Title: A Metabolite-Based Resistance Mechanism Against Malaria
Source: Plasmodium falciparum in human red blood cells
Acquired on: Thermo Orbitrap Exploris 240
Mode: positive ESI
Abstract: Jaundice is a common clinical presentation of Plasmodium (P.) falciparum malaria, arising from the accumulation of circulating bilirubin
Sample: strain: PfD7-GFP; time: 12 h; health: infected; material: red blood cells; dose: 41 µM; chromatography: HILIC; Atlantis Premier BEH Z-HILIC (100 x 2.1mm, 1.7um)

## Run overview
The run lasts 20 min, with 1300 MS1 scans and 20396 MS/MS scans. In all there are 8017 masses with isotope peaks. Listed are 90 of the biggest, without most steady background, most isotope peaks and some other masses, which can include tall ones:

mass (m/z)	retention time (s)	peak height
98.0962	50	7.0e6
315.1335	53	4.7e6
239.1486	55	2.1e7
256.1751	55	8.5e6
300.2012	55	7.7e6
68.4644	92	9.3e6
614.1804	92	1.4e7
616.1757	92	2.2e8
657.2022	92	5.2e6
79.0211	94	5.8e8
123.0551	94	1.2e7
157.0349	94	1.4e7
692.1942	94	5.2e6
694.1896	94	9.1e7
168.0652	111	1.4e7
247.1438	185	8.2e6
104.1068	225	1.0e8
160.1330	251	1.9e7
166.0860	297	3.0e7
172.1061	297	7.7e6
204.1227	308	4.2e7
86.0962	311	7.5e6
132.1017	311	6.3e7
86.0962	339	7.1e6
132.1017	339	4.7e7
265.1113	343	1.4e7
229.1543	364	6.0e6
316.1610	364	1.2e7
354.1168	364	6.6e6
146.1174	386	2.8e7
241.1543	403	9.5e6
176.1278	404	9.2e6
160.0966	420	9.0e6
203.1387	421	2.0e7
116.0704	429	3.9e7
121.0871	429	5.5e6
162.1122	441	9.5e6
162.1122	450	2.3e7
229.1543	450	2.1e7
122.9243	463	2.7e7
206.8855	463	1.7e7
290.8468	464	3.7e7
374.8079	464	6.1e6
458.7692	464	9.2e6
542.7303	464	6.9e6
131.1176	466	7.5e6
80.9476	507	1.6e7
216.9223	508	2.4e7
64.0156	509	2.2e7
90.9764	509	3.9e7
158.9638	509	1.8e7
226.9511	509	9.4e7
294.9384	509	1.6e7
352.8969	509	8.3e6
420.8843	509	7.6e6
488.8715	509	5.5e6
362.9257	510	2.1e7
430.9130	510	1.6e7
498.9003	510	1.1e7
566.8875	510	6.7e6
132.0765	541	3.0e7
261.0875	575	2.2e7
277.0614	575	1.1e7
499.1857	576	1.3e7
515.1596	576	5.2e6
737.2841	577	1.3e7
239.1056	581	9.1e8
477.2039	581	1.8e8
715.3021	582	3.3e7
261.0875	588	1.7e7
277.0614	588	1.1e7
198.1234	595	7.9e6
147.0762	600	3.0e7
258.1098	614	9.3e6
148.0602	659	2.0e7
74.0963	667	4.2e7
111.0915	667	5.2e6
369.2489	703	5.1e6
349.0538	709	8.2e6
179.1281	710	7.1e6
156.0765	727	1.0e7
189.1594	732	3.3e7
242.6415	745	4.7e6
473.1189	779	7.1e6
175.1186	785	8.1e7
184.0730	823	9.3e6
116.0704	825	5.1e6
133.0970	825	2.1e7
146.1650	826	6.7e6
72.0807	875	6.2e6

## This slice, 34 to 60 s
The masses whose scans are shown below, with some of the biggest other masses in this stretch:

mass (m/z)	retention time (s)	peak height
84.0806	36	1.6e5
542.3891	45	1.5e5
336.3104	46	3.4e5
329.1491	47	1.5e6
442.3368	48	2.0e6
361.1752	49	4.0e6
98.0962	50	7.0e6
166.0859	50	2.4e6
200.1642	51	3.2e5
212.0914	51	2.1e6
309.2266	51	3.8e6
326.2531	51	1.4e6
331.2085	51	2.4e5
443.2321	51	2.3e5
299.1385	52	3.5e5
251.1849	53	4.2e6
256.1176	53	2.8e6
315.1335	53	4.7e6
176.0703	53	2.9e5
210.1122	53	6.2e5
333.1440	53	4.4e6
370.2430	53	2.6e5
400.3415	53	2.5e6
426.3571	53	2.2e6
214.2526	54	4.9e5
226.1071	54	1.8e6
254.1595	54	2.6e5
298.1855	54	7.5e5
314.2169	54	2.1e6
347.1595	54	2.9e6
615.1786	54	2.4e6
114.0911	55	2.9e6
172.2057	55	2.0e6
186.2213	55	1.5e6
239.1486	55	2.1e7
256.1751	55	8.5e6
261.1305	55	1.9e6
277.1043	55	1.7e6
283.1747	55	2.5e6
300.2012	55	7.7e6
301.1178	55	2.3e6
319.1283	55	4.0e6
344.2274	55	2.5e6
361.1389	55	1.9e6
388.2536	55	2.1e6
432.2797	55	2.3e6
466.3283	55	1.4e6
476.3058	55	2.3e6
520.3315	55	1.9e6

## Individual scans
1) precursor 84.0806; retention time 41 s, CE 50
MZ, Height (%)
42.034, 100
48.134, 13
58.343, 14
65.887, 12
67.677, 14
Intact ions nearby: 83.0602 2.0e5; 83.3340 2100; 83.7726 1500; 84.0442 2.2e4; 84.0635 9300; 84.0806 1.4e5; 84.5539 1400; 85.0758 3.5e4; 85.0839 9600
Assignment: The ion is C5H10N+. May be an in-source fragment. (p = 0.99).
Peaks: 42.034 = C2H4N+ loss of C3H6

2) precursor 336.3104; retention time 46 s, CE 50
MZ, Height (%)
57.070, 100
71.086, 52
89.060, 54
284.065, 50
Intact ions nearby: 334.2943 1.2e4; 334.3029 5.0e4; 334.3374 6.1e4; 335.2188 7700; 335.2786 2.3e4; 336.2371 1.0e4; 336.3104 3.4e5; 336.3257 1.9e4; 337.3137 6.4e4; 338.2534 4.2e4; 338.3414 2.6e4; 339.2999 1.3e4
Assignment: The ion is C18H42NO4+. Another ion of the same compound would help confirm this. (p = 0.98).
Peaks: 57.070 = C4H9+; 71.086 = C5H11+

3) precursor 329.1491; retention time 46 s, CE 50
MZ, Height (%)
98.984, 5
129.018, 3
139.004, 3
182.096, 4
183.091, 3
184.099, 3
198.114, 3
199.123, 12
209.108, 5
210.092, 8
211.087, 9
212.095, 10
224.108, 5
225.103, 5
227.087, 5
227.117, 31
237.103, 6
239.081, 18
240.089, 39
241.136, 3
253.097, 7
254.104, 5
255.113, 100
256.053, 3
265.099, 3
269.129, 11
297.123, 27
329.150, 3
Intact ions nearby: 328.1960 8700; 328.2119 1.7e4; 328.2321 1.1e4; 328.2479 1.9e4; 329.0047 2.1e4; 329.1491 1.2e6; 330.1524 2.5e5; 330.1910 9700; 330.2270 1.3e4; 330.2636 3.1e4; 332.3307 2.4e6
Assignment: The ion is C18H21N2O4+. (p = 0.98).
Peaks: 199.123 = C13H15N2+ loss of C5H6O4; 209.108 = C14H13N2+ loss of C4H8O4; 210.092 = C14H12NO+ loss of C4H9NO3; 211.087 = C13H11N2O+ loss of C5H10O3; 212.095 = C13H12N2O+•; 224.108 = C15H14NO+ loss of C3H7NO3; 225.103 = C14H13N2O+ loss of C4H8O3; 227.117 = C14H15N2O+ loss of C4H6O3; 237.103 = C15H13N2O+ loss of C3H8O3; 239.081 = C14H11N2O2+ loss of C4H10O2; 240.089 = C14H12N2O2+•; 253.097 = C15H13N2O2+ loss of C3H8O2; 255.113 = C15H15N2O2+ loss of C3H6O2; 297.123 = C17H17N2O3+ loss of CH4O; 329.150 = precursor

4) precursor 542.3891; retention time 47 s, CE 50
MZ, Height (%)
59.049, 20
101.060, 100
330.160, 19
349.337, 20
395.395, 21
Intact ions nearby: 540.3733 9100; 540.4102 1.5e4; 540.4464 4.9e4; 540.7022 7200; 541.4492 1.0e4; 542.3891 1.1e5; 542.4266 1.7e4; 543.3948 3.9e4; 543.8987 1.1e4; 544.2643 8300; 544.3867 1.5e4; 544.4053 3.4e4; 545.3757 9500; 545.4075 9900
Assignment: Candidate ion formulas, none certain: C26H56NO10+, score 0.20.

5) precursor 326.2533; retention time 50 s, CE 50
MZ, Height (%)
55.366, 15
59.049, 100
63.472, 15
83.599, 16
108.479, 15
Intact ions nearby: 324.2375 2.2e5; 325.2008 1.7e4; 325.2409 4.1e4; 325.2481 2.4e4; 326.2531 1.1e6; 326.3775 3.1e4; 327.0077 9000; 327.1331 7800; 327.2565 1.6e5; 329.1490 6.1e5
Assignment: Likely PPG (5), CC(O)COC(C)COC(C)COC(C)COC(C)CO (C15H32O6, [M+NH4]+). (p = 0.73). Likely class: Organooxygen compounds. Another ion of the same compound would help confirm this.
Peaks: 59.049 = C3H7O+

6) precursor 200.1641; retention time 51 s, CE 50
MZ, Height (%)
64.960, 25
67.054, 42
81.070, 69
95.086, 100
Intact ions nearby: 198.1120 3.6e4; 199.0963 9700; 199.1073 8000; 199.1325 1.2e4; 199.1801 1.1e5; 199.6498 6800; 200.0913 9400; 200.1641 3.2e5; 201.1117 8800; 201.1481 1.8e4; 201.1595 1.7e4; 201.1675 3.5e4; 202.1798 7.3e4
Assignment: The ion is C11H22NO2+. (p = 1.00).
Peaks: 67.054 = C5H7+ loss of C6H15NO2; 81.070 = C6H9+ loss of C5H13NO2; 95.086 = C7H11+ loss of C4H11NO2

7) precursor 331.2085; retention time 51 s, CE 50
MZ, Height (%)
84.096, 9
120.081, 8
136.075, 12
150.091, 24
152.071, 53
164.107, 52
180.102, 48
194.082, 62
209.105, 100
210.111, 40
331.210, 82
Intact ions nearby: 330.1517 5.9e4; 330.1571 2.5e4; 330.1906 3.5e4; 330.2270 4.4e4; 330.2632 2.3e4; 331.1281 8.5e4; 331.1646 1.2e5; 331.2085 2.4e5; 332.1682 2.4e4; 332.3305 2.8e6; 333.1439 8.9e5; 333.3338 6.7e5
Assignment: Elutes with scan 5, and the two masses fit one molecule, C15H32O6, as [M+NH4]+ there and [M+Na]+ here. From this scan alone: Unknown.

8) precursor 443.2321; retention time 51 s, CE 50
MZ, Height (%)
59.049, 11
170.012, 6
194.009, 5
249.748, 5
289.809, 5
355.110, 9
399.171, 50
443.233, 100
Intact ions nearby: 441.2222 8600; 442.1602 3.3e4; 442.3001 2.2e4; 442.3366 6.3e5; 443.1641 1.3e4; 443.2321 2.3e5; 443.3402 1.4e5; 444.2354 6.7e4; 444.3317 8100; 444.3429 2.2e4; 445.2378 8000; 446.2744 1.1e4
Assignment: The ion is C28H31N2O3+. (p = 0.91). Likely class: Benzopyrans.
Peaks: 59.049 = C3H7O+; 399.171 = C25H23N2O3+ loss of C3H8; 443.233 = precursor

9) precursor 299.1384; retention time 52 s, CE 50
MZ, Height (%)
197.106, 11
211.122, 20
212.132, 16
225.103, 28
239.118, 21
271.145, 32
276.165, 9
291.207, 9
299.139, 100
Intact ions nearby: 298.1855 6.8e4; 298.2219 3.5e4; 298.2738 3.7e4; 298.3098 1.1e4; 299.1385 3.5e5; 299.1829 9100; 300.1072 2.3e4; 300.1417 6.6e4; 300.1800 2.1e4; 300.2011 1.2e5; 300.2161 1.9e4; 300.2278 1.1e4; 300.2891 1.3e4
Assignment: Tentative composition C17H19N2O3+. (p = 0.79).
Peaks: 211.122 = C14H15N2+ loss of C3H4O3; 212.132 = C14H16N2+•; 225.103 = C14H13N2O+ loss of C3H6O2; 239.118 = C15H15N2O+ loss of C2H4O2; 271.145 = C16H19N2O2+ loss of CO; 299.139 = precursor

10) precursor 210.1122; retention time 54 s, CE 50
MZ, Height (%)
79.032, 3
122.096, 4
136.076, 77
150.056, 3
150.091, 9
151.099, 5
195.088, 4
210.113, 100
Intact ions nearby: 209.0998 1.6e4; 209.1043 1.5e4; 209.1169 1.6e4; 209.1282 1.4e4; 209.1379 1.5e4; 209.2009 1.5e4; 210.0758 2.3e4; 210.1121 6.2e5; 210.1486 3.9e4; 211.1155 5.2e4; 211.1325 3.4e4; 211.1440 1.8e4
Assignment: The ion is C11H16NO3+. (p = 1.00).
Peaks: 122.096 = C8H12N+ loss of C3H4O3; 136.076 = C8H10NO+ loss of C3H6O2; 150.056 = C8H8NO2+ loss of C3H8O; 150.091 = C9H12NO+ loss of C2H4O2; 210.113 = precursor

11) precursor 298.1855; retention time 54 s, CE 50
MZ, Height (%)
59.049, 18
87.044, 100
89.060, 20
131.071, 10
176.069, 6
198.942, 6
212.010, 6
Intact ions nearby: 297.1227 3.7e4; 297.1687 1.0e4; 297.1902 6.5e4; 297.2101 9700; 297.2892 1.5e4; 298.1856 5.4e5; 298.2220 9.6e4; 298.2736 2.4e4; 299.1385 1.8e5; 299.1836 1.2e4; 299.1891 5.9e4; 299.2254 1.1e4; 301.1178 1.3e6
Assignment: Likely formula C12H24O7 ([M+NH4]+, ion C12H28NO7+). (p = 0.93).
Peaks: 59.049 = C3H7O+; 87.044 = C4H7O2+; 89.060 = C4H9O2+; 131.071 = C6H11O3+
Possible structures for C12H24O7 [M+NH4]+ (probability): O=CCOCCOCCOCCOCCOCCO, p=0.18; 1,4,7,10,13,16-hexaoxacyclooctadecan-2-ol, OC1COCCOCCOCCOCCOCCO1, p=0.06; something else, p=0.76

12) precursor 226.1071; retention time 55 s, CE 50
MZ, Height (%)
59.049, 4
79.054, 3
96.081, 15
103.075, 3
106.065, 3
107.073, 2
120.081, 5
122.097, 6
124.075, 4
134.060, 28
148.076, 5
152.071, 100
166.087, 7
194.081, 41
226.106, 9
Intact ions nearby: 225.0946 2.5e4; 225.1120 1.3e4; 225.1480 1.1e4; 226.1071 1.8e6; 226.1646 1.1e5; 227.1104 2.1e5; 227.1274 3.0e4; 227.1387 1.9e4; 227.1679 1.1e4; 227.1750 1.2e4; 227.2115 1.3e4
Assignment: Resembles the [M+H]+ spectrum of 3-[5-acetyl-4-(carboxymethyl)-1H-pyrrol-3-yl]propanoic acid (CC(=O)c1[nH]cc(CCC(=O)O)c1CC(=O)O, m/z 240.0866); the precursor differs by +H2 -O. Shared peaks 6, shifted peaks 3. Ion C11H16NO4+, neutral C11H15NO4. The formula is firmer than the structure.
Peaks: 79.054 = C6H7+ loss of C5H9NO4; 96.081 = C6H10N+ loss of C5H6O4; 106.065 = C7H8N+ loss of C4H8O4; 120.081 = C8H10N+ loss of C3H6O4; 124.075 = C7H10NO+ loss of C4H6O3; 134.060 = C8H8NO+ loss of C3H8O3; 148.076 = C9H10NO+ loss of C2H6O3; 152.071 = C8H10NO2+ loss of C3H6O2; 166.087 = C9H12NO2+ loss of C2H4O2; 194.081 = C10H12NO3+ loss of CH4O; 226.106 = precursor

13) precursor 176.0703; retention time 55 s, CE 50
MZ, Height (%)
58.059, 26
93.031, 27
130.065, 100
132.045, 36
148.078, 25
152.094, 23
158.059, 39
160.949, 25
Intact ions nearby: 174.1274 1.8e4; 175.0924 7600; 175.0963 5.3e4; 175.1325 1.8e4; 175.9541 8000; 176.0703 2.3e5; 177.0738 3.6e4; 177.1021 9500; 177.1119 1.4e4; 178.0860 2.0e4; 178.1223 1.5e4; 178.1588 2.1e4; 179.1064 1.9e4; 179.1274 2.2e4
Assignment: Likely formula C10H9NO2 ([M+H]+, ion C10H10NO2+). (p = 0.97).
Peaks: 130.065 = C9H8N+ loss of CH2O2; 132.045 = C8H6NO+ loss of C2H4O; 158.059 = C10H8NO+ loss of H2O
Possible structures for C10H9NO2 [M+H]+ (probability): Indole-3-acetic acid, O=C(O)Cc1c[nH]c2ccccc12, p=0.18; 7-hydroxy-4-methyl-1H-quinolin-2-one, Cc1cc(=O)[nH]c2cc(O)ccc12, p=0.04; 7-hydroxy-2-methyl-1H-quinolin-4-one, Cc1cc(=O)c2ccc(O)cc2[nH]1, p=0.03; something else, p=0.75

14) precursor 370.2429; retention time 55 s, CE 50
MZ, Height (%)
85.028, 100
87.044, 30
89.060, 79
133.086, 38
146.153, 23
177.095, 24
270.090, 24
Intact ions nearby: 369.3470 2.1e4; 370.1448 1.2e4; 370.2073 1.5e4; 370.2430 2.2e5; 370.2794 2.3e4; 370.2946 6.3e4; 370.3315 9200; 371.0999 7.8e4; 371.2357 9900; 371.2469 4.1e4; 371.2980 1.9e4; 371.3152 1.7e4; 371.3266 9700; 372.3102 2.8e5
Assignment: The ion is C16H36NO8+. Another ion of the same compound would help confirm this. (p = 0.98).
Peaks: 85.028 = C4H5O2+; 87.044 = C4H7O2+; 89.060 = C4H9O2+; 133.086 = C6H13O3+

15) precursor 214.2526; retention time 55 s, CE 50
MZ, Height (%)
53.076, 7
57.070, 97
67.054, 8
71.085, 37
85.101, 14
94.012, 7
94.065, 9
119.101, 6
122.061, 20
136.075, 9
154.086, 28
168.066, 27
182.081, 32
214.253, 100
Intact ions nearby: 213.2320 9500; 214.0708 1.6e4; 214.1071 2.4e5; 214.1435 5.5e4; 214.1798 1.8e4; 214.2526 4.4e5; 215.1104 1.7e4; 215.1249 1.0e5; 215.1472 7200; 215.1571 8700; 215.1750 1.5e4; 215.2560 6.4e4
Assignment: The ion is C14H32N+. (p = 1.00). Likely class: Organonitrogen compounds.
Peaks: 57.070 = C4H9+ loss of C10H23N; 71.085 = C5H11+ loss of C9H21N; 85.101 = C6H13+ loss of C8H19N; 214.253 = precursor

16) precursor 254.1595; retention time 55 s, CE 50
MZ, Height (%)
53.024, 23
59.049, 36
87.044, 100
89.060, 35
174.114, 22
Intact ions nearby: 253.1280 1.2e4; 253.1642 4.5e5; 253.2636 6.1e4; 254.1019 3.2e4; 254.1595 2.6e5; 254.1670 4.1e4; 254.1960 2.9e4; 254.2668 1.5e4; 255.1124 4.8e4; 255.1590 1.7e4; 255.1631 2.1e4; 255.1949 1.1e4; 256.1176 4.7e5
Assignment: The ion is C10H24NO6+. (p = 0.94).
Peaks: 59.049 = C3H7O+ loss of C7H17NO5; 87.044 = C4H7O2+; 89.060 = C4H9O2+ loss of C6H15NO4

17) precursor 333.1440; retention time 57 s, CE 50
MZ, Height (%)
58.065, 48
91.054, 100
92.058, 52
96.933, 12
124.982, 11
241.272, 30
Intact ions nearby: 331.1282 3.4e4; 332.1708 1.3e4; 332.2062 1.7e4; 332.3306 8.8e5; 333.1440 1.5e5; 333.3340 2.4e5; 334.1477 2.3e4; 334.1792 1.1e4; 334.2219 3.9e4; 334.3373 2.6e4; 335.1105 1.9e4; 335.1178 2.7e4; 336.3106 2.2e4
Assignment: The ion is C17H21N2O5+. Another ion of the same compound would help confirm this. (p = 0.94).
Peaks: 58.065 = C3H8N+; 91.054 = C7H7+

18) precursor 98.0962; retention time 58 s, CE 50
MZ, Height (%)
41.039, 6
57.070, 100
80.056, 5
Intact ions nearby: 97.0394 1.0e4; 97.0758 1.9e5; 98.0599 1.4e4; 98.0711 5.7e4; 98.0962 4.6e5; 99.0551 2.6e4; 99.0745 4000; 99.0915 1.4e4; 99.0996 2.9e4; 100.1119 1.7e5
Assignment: The ion is C6H12N+. (p = 0.99).
Peaks: 41.039 = C3H5+ loss of C3H7N; 57.070 = C4H9+ loss of C2H3N
Possible structures for C6H11N [M+H]+ (probability): 3-methyl-2-propyl-2H-azirine, CCCC1N=C1C, p=0.15; something else, p=0.85

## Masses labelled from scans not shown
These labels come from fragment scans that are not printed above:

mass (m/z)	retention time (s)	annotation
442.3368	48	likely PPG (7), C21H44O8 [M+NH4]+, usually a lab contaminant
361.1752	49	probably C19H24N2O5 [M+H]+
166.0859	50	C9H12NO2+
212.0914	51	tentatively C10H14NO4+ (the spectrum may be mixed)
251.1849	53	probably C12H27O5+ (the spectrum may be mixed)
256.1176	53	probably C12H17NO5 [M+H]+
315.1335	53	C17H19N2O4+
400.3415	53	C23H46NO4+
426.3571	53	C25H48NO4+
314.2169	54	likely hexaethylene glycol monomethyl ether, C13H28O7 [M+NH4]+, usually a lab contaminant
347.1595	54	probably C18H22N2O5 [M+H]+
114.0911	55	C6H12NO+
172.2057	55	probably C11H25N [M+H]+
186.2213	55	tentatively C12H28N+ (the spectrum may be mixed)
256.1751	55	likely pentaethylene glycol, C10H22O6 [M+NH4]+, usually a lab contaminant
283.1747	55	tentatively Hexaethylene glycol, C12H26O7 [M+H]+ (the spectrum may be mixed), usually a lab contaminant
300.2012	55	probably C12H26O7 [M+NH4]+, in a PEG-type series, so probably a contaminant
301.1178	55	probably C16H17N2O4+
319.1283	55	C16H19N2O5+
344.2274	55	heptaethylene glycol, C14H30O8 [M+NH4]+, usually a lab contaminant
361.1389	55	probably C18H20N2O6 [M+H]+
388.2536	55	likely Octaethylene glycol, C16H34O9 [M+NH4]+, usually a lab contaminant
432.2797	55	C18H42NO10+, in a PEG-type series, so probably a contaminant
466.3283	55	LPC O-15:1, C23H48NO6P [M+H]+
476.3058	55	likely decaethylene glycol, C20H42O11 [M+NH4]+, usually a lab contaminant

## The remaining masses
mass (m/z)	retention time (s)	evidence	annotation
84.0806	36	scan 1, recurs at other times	C5H10N+ (perhaps background, or a peak's tail)
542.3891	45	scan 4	no label
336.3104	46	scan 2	probably C18H42NO4+
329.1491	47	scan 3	C18H21N2O4+
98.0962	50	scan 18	C6H12N+
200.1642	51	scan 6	C11H22NO2+
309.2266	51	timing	probably [M+H]+ of the molecule that gives 326.2531 (likely PPG (5)), usually a lab contaminant
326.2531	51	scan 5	likely PPG (5), C15H32O6 [M+NH4]+, usually a lab contaminant
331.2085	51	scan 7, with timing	probably [M+Na]+ of the molecule that gives 326.2531 (likely PPG (5)), usually a lab contaminant
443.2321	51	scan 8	C28H31N2O3+
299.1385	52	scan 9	tentatively C17H19N2O3+
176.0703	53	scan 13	probably C10H9NO2 [M+H]+
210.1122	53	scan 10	C11H16NO3+
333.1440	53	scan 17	probably C17H21N2O5+
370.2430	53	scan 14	probably C16H36NO8+
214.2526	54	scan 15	C14H32N+
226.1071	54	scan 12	probably C11H15NO4 [M+H]+
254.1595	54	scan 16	C10H24NO6+
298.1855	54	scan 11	probably C12H24O7 [M+NH4]+
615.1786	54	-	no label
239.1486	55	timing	probably [M+H]+ of the molecule that gives 256.1751 (likely pentaethylene glycol), usually a lab contaminant
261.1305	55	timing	probably [M+Na]+ of the molecule that gives 256.1751 (likely pentaethylene glycol), usually a lab contaminant
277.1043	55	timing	probably [M+K]+ of the molecule that gives 256.1751 (likely pentaethylene glycol), usually a lab contaminant
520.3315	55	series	likely an ethoxylated polymer, in a series 44.026 Da apart in neutral mass

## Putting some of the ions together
- At 51 s, 3 masses probably come from one molecule, likely PPG (5) (C15H32O6), usually a lab contaminant: 326.2531 [M+NH4]+, 309.2266 [M+H]+ and 331.2085 [M+Na]+.
- At 55 s, 4 masses probably come from one molecule, likely pentaethylene glycol (C10H22O6), usually a lab contaminant: 256.1751 [M+NH4]+, 239.1486 [M+H]+, 261.1305 [M+Na]+ and 277.1043 [M+K]+.